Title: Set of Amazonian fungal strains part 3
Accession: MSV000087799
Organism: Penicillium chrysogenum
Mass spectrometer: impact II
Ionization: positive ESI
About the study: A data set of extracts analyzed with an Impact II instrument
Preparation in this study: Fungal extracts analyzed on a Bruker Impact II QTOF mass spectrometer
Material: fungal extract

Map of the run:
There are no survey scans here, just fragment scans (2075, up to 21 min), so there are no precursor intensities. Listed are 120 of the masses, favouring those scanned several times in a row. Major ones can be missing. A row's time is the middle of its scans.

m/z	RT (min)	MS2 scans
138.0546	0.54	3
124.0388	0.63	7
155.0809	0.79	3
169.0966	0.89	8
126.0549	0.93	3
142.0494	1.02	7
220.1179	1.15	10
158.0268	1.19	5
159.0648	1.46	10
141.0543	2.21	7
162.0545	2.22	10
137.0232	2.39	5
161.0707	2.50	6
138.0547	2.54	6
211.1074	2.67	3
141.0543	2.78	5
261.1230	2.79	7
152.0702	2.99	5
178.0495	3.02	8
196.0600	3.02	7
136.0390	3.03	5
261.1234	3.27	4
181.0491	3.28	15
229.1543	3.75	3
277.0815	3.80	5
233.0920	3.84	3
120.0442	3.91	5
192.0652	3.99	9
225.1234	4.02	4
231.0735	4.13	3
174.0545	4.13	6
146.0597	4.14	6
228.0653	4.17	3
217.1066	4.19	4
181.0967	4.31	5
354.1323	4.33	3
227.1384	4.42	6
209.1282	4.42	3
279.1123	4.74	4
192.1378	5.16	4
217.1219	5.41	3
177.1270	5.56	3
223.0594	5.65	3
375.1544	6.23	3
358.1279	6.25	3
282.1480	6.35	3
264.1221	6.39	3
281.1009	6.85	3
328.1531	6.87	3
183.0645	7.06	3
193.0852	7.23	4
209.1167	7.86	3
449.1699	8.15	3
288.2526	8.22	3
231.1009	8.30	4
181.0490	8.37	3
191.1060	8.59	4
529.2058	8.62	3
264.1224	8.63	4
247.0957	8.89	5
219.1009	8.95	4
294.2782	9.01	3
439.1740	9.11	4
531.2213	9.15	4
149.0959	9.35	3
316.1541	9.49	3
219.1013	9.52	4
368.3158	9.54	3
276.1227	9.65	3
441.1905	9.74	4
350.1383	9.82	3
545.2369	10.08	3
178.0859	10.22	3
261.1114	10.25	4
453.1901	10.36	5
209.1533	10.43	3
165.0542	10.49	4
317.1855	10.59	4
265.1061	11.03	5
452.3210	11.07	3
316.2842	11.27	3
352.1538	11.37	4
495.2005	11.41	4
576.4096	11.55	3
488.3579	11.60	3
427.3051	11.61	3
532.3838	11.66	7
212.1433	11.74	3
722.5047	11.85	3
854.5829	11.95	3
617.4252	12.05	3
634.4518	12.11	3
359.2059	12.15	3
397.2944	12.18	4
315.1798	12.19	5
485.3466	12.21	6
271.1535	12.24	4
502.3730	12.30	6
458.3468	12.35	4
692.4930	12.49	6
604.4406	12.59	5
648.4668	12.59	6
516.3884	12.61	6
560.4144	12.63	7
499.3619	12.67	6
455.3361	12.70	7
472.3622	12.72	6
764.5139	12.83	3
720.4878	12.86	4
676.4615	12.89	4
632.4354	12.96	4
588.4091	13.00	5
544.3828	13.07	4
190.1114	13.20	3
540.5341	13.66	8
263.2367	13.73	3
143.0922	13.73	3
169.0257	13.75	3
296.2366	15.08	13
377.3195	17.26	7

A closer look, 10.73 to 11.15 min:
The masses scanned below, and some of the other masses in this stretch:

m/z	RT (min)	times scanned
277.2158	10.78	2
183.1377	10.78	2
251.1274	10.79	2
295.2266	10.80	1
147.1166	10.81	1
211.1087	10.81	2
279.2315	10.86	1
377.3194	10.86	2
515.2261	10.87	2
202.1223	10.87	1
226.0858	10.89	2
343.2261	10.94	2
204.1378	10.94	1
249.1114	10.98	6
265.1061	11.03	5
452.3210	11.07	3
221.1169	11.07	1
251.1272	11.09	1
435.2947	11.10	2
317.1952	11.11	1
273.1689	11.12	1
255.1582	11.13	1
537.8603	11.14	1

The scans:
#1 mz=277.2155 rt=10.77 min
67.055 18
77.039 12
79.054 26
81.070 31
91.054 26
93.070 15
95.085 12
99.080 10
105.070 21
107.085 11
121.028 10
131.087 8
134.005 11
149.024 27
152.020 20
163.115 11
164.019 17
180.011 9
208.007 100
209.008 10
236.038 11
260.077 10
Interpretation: The ion is C18H29O2+. Some main peaks are unassigned, so the spectrum may be mixed.

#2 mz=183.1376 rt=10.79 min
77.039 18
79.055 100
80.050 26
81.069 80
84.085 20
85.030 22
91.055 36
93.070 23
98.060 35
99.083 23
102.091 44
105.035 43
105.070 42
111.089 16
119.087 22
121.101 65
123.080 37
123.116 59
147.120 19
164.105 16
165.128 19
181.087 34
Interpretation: The ion is C11H19O2+. (p = 0.99).
Candidates for C11H18O2 [M+H]+, with the chance of each: 6-(3-hexenyl)tetrahydro-2H-pyran-2-one, CCC=CCCC1CCCC(=O)O1, p=0.13; something else, p=0.87
Fragment ions: 165.128 C11H17O+ (H2O lost); 123.116 C9H15+ (C2H4O2 lost); 123.080 C8H11O+ (C3H8O lost); 121.101 C9H13+ (C2H6O2 lost); 105.070 C8H9+; 93.070 C7H9+ (C4H10O2 lost); 91.055 C7H7+; 81.069 C6H9+; 79.055 C6H7+; 77.039 C6H5+

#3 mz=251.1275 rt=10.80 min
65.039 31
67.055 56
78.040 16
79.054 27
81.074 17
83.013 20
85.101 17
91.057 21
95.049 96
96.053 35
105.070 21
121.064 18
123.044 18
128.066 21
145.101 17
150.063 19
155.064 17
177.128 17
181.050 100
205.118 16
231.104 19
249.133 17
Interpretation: The ion is C14H19O4+. (p = 0.96).
Candidates for C14H18O4 [M+H]+, with the chance of each: Vertinolide, CC=CC=CC(=O)CCC1(C)OC(=O)C(C)=C1O, p=0.11; CC=CC=CC(=O)CCC1(C)OC(O)=C(C)C1=O, p=0.03; something else, p=0.86
Fragment ions: 181.050 C9H9O4+ (C5H10 lost); 177.128 C12H17O+ (C2H2O3 lost); 145.101 C11H13+; 123.044 C7H7O2+; 105.070 C8H9+; 95.049 C6H7O+; 85.101 C6H13+; 83.013 C4H3O2+; 79.054 C6H7+; 67.055 C5H7+; 65.039 C5H5+

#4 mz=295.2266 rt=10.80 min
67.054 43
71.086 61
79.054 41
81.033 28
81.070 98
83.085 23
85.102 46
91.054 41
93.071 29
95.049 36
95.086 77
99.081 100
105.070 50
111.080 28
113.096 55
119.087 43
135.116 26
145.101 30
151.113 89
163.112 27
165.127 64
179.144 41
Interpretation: Best ion formula, uncertain: C18H31O3+. Another ion of the same compound would help confirm this. (p = 0.61).
Fragment ions: 179.144 C12H19O+; 165.127 C11H17O+; 163.112 C11H15O+; 145.101 C11H13+; 135.116 C10H15+; 119.087 C9H11+; 113.096 C7H13O+; 111.080 C7H11O+; 105.070 C8H9+; 99.081 C6H11O+; 95.086 C7H11+; 95.049 C6H7O+; 93.071 C7H9+; 91.054 C7H7+; 85.102 C6H13+; 81.070 C6H9+; 81.033 C5H5O+; 79.054 C6H7+; 71.086 C5H11+; 67.054 C5H7+

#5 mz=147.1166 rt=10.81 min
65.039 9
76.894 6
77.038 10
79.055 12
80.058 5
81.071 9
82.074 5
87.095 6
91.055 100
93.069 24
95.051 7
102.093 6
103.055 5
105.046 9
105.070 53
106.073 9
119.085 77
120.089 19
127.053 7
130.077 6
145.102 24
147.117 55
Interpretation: The ion is C11H15+. (p = 1.00).
Fragment ions: 147.117 C11H15+ precursor; 119.085 C9H11+ (C2H4 lost); 105.070 C8H9+ (C3H6 lost); 103.055 C8H7+ (C3H8 lost); 91.055 C7H7+ (C4H8 lost); 79.055 C6H7+ (C5H8 lost); 77.038 C6H5+ (C5H10 lost); 65.039 C5H5+ (C6H10 lost)

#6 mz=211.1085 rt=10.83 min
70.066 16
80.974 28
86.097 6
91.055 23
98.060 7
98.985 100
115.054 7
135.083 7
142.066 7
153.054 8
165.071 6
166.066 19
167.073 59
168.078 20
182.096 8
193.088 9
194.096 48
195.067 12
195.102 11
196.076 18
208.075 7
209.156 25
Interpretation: Low-mass fragments fit 115.054 C9H7+, 98.060 C5H8NO+, 91.055 C7H7+, 86.097 C5H12N+, 70.066 C4H8N+. Formula: undetermined. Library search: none.

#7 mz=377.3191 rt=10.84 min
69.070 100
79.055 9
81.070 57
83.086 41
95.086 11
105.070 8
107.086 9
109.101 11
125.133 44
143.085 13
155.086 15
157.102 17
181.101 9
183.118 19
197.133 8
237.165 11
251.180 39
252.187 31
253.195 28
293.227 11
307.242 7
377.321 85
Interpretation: The ion is C28H41+. (p = 0.99). Class: Steroids and steroid derivatives.
Fragment ions: 377.321 C28H41+ precursor; 307.242 C23H31+ (C5H10 lost); 293.227 C22H29+ (C6H12 lost); 253.195 C19H25+; 252.187 C19H24+•; 251.180 C19H23+; 237.165 C18H21+; 197.133 C15H17+; 183.118 C14H15+; 181.101 C14H13+; 157.102 C12H13+; 155.086 C12H11+; 143.085 C11H11+; 125.133 C9H17+; 109.101 C8H13+; 107.086 C8H11+; 105.070 C8H9+; 95.086 C7H11+; 83.086 C6H11+; 81.070 C6H9+; 79.055 C6H7+; 69.070 C5H9+

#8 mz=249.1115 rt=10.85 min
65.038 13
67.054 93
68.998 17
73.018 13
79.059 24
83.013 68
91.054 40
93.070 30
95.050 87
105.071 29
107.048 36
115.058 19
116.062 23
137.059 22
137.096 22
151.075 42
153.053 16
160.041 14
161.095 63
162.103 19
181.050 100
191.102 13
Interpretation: The ion is C14H17O4+. (p = 0.98).
Fragment ions: 181.050 C9H9O4+ (C5H8 lost); 162.103 C11H14O+•; 161.095 C11H13O+ (C3H4O3 lost); 151.075 C9H11O2+ (C5H6O2 lost); 137.096 C9H13O+; 116.062 C9H8+•; 107.048 C7H7O+; 95.050 C6H7O+; 93.070 C7H9+; 91.054 C7H7+; 83.013 C4H3O2+; 67.054 C5H7+; 65.038 C5H5+

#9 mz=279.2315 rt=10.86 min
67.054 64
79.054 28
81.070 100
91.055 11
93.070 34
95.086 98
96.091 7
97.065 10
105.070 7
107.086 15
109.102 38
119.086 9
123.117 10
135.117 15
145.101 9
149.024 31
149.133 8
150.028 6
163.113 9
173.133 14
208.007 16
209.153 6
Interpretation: The ion is C18H31O2+. (p = 1.00). Class: Fatty Acyls.
Fragment ions: 209.153 C13H21O2+ (C5H10 lost); 163.113 C11H15O+; 149.133 C11H17+; 145.101 C11H13+; 135.117 C10H15+; 123.117 C9H15+; 119.086 C9H11+; 109.102 C8H13+; 107.086 C8H11+; 105.070 C8H9+; 97.065 C6H9O+; 95.086 C7H11+; 93.070 C7H9+; 91.055 C7H7+; 81.070 C6H9+; 79.054 C6H7+; 67.054 C5H7+

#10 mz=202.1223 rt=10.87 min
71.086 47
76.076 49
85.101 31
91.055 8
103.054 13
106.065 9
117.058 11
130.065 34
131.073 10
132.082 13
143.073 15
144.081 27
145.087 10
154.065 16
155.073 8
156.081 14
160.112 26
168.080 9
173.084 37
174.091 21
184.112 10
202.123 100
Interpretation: C13H16NO+; most likely C13H15NO as [M+H]+. No structure assigned. (p = 0.84).
Fragment ions: 202.123 C13H16NO+ precursor; 184.112 C13H14N+ (H2O lost); 174.091 C11H12NO+ (C2H4 lost); 173.084 C11H11NO+•; 168.080 C12H10N+; 160.112 C11H14N+ (C2H2O lost); 156.081 C11H10N+ (C2H6O lost); 155.073 C11H9N+•; 154.065 C11H8N+; 144.081 C10H10N+ (C3H6O lost); 143.073 C10H9N+•; 132.082 C9H10N+ (C4H6O lost); 131.073 C9H9N+•; 130.065 C9H8N+ (C4H8O lost); 117.058 C8H7N+•; 106.065 C7H8N+ (C6H8O lost); 103.054 C8H7+ (C5H9NO lost); 91.055 C7H7+; 76.076 C3H10NO+; 71.086 C5H11+

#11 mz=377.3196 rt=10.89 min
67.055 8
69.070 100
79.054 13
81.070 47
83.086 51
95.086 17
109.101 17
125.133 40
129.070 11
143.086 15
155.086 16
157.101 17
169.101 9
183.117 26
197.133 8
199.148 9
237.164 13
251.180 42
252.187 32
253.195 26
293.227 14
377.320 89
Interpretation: The ion is C28H41+. (p = 1.00). Class: Steroids and steroid derivatives.
Fragment ions: 377.320 C28H41+ precursor; 293.227 C22H29+ (C6H12 lost); 253.195 C19H25+; 252.187 C19H24+•; 251.180 C19H23+; 237.164 C18H21+; 199.148 C15H19+; 197.133 C15H17+; 183.117 C14H15+; 169.101 C13H13+; 157.101 C12H13+; 155.086 C12H11+; 143.086 C11H11+; 129.070 C10H9+; 125.133 C9H17+; 109.101 C8H13+; 95.086 C7H11+; 83.086 C6H11+; 81.070 C6H9+; 79.054 C6H7+; 69.070 C5H9+; 67.055 C5H7+

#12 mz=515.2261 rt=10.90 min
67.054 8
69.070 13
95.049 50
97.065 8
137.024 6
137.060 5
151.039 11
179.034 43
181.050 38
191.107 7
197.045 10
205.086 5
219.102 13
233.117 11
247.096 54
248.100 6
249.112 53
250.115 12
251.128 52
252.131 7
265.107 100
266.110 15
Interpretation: C28H35O9+; most likely C28H34O9 as [M+H]+. No structure assigned. (p = 0.81).
Candidates for C28H34O9 [M+H]+, with the chance of each: CC=CC=CC(=O)C1=C(O)C2(C)C3C(C(=O)CCC=CC)=C(O)C(C)=C(O)C3(C)OC2(O)C(C)(O)C1=O (in silico), p=0.10; something else, p=0.90
Fragment ions: 265.107 C14H17O5+; 251.128 C14H19O4+; 249.112 C14H17O4+; 247.096 C14H15O4+; 233.117 C14H17O3+; 219.102 C13H15O3+; 205.086 C12H13O3+; 197.045 C9H9O5+; 191.107 C12H15O2+; 181.050 C9H9O4+; 179.034 C9H7O4+; 151.039 C8H7O3+; 137.060 C8H9O2+; 137.024 C7H5O3+; 97.065 C6H9O+; 95.049 C6H7O+; 69.070 C5H9+; 67.054 C5H7+

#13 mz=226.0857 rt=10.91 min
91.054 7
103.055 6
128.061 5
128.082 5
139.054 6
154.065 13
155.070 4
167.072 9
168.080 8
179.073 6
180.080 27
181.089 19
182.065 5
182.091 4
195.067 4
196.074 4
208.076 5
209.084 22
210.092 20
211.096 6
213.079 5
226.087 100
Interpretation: C14H12NO2+; most likely C14H11NO2 as [M+H]+. No structure assigned. (p = 0.71).
Fragment ions: 226.087 C14H12NO2+ precursor; 213.079 C13H11NO2+•; 209.084 C14H11NO+•; 208.076 C14H10NO+ (H2O lost); 195.067 C13H9NO+•; 181.089 C13H11N+•; 180.080 C13H10N+ (CH2O2 lost); 179.073 C13H9N+•; 168.080 C12H10N+ (C2H2O2 lost); 167.072 C12H9N+•; 154.065 C11H8N+ (C3H4O2 lost); 139.054 C11H7+ (C3H5NO2 lost); 128.061 C10H8+•; 103.055 C8H7+; 91.054 C7H7+

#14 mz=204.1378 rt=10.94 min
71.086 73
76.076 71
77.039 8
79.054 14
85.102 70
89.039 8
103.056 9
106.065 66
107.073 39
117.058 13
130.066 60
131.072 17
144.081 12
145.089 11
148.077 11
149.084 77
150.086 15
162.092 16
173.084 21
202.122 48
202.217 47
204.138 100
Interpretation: C13H18NO+; most likely C13H17NO as [M+H]+. No structure assigned. (p = 0.81).
Fragment ions: 204.138 C13H18NO+ precursor; 162.092 C10H12NO+ (C3H6 lost); 149.084 C9H11NO+•; 148.077 C9H10NO+ (C4H8 lost); 145.089 C10H11N+•; 144.081 C10H10N+ (C3H8O lost); 131.072 C9H9N+•; 130.066 C9H8N+ (C4H10O lost); 117.058 C8H7N+•; 107.073 C7H9N+•; 106.065 C7H8N+ (C6H10O lost); 89.039 C7H5+; 85.102 C6H13+; 79.054 C6H7+; 77.039 C6H5+; 76.076 C3H10NO+; 71.086 C5H11+

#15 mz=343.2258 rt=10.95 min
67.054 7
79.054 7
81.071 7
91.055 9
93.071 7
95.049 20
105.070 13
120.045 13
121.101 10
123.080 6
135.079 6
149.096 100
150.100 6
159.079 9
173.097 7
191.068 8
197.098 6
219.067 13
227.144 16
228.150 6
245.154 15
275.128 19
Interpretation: Best ion formula, uncertain: C22H31O3+. (p = 0.68).
Fragment ions: 245.154 C16H21O2+ (C6H10O lost); 227.144 C16H19O+; 173.097 C12H13O+; 149.096 C10H13O+; 123.080 C8H11O+; 121.101 C9H13+; 105.070 C8H9+; 95.049 C6H7O+; 93.071 C7H9+; 91.055 C7H7+; 81.071 C6H9+; 79.054 C6H7+; 67.054 C5H7+

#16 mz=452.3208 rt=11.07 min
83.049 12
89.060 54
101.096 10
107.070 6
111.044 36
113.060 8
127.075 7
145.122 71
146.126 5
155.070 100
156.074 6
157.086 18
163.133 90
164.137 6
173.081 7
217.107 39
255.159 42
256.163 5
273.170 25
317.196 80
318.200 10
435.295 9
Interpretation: Tentatively Bis[2-(2-butoxyethoxy)ethyl] hexandioate, CCCCOCCOCCOC(=O)CCCCC(=O)OCCOCCOCCCC (C22H42O8, [M+NH4]+). (p = 0.69).
Candidates for C22H42O8 [M+NH4]+, with the chance of each: Bis[2-(2-butoxyethoxy)ethyl] hexandioate, CCCCOCCOCCOC(=O)CCCCC(=O)OCCOCCOCCCC, p=0.69; bis[2-(2-butoxyethoxy)ethyl] 2-propylpropanedioate, CCCCOCCOCCOC(=O)C(CCC)C(=O)OCCOCCOCCCC, p=0.03; something else, p=0.28
Fragment ions: 435.295 C22H43O8+ (NH3 lost); 217.107 C10H17O5+; 173.081 C8H13O4+; 163.133 C8H19O3+; 157.086 C8H13O3+; 155.070 C8H11O3+; 145.122 C8H17O2+; 127.075 C7H11O2+; 113.060 C6H9O2+; 111.044 C6H7O2+; 107.070 C4H11O3+; 101.096 C6H13O+; 89.060 C4H9O2+; 83.049 C5H7O+

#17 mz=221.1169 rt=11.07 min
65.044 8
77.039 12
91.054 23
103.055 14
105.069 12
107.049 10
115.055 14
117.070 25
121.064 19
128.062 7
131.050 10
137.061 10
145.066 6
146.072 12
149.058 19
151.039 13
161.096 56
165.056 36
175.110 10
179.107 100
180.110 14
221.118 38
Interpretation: C13H17O3+; most likely C13H16O3 as [M+H]+. No structure assigned. (p = 0.82).
Fragment ions: 221.118 C13H17O3+ precursor; 179.107 C11H15O2+ (C2H2O lost); 161.096 C11H13O+ (C2H4O2 lost); 151.039 C8H7O3+ (C5H10 lost); 131.050 C9H7O+ (C4H10O2 lost); 121.064 C8H9O+; 117.070 C9H9+; 115.055 C9H7+; 107.049 C7H7O+; 105.069 C8H9+; 103.055 C8H7+; 91.054 C7H7+; 77.039 C6H5+

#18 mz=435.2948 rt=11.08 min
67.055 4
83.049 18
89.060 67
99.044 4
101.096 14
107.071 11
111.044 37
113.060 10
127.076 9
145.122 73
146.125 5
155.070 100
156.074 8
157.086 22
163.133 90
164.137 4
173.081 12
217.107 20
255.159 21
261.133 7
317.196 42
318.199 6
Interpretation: Appears at about the same time as scan 16, and together they fit one molecule, C22H42O8, as [M+NH4]+ there and [M+H]+ here. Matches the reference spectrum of Bis[2-(2-butoxyethoxy)ethyl] hexandioate. Formula C22H42O8, ion [M+H]+, structure CCCCOCCOCCOC(=O)CCCCC(=O)OCCOCCOCCCC.
Fragment ions: 317.196 C16H29O6+ (*CCOC(=O)CCCCC(=O)OCCOCCOCCCC); 261.133 C12H21O6+; 217.107 C10H17O5+; 173.081 C8H13O4+; 163.133 C8H19O3+ (*OCCOCCOCCCC); 157.086 C8H13O3+; 155.070 C8H11O3+; 145.122 C8H17O2+ (*CCOCCOCCCC); 127.076 C7H11O2+; 113.060 C6H9O2+; 111.044 C6H7O2+; 107.071 C4H11O3+; 101.096 C6H13O+ (*CCOCCCC); 89.060 C4H9O2+; 83.049 C5H7O+; 67.055 C5H7+

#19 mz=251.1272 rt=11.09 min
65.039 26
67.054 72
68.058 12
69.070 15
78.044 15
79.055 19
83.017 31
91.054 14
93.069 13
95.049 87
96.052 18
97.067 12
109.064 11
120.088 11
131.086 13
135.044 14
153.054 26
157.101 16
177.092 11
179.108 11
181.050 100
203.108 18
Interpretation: C14H19O4+; most likely C14H18O4 as [M+H]+. No structure assigned. (p = 0.90).
Fragment ions: 203.108 C13H15O2+ (CH4O2 lost); 181.050 C9H9O4+ (C5H10 lost); 177.092 C11H13O2+ (C3H6O2 lost); 157.101 C12H13+ (C2H6O4 lost); 153.054 C8H9O3+ (C6H10O lost); 135.044 C8H7O2+; 131.086 C10H11+; 109.064 C7H9O+; 95.049 C6H7O+; 93.069 C7H9+; 91.054 C7H7+; 79.055 C6H7+; 69.070 C5H9+; 67.054 C5H7+; 65.039 C5H5+

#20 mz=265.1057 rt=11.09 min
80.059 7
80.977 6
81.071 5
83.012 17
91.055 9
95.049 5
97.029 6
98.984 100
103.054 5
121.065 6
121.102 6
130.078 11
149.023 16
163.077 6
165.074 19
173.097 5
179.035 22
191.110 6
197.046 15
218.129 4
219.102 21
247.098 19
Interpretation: C14H17O5+; most likely C14H16O5 as [M+H]+. No structure assigned.

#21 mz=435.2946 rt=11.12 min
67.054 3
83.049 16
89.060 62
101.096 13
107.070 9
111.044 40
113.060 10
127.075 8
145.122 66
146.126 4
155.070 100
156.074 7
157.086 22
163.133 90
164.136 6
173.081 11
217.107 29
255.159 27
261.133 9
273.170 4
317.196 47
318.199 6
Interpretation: Appears at about the same time as scan 16, and together they fit one molecule, C22H42O8, as [M+NH4]+ there and [M+H]+ here. Bis[2-(2-butoxyethoxy)ethyl] hexandioate, C22H42O8, [M+H]+, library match (level 2). SMILES CCCCOCCOCCOC(=O)CCCCC(=O)OCCOCCOCCCC.
Fragment ions: 317.196 C16H29O6+ (*CCOC(=O)CCCCC(=O)OCCOCCOCCCC); 273.170 C14H25O5+ (*C(=O)CCCCC(=O)OCCOCCOCCCC); 261.133 C12H21O6+; 217.107 C10H17O5+; 173.081 C8H13O4+; 163.133 C8H19O3+ (*OCCOCCOCCCC); 157.086 C8H13O3+; 155.070 C8H11O3+; 145.122 C8H17O2+ (*CCOCCOCCCC); 111.044 C6H7O2+; 107.070 C4H11O3+; 101.096 C6H13O+ (*CCOCCCC); 89.060 C4H9O2+

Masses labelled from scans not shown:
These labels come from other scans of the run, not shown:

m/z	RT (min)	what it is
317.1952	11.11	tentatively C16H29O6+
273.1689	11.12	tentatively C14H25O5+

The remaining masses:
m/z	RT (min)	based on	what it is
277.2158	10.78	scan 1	probably C18H29O2+ (the spectrum may be mixed)
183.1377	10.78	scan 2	C11H19O2+
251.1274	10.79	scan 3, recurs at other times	C14H19O4+ (perhaps background, or a peak's tail)
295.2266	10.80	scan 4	tentatively C18H31O3+
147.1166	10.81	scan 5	C11H15+
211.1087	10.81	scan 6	unknown
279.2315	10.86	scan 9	C18H31O2+
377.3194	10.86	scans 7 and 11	C28H41+
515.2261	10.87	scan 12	probably C28H34O9 [M+H]+
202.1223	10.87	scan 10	probably C13H15NO [M+H]+
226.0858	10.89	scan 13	probably C14H11NO2 [M+H]+
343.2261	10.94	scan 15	tentatively C22H31O3+
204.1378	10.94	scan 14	probably C13H17NO [M+H]+
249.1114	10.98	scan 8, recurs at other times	C14H17O4+ (perhaps background, or a peak's tail)
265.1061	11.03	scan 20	probably C14H16O5 [M+H]+
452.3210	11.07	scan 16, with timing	probably [M+NH4]+ of the molecule that gives 435.2947 (putatively Bis[2-(2-butoxyethoxy)ethyl] hexandioate), usually a lab contaminant
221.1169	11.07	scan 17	probably C13H16O3 [M+H]+
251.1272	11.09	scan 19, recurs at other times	probably C14H18O4 [M+H]+ (perhaps background, or a peak's tail)
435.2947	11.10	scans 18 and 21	putatively Bis[2-(2-butoxyethoxy)ethyl] hexandioate, C22H42O8 [M+H]+, usually a lab contaminant
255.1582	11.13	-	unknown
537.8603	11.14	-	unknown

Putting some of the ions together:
- At 11.10 min, 2 masses probably come from one molecule, putatively Bis[2-(2-butoxyethoxy)ethyl] hexandioate (C22H42O8), usually a lab contaminant: 435.2947 [M+H]+ and 452.3210 [M+NH4]+.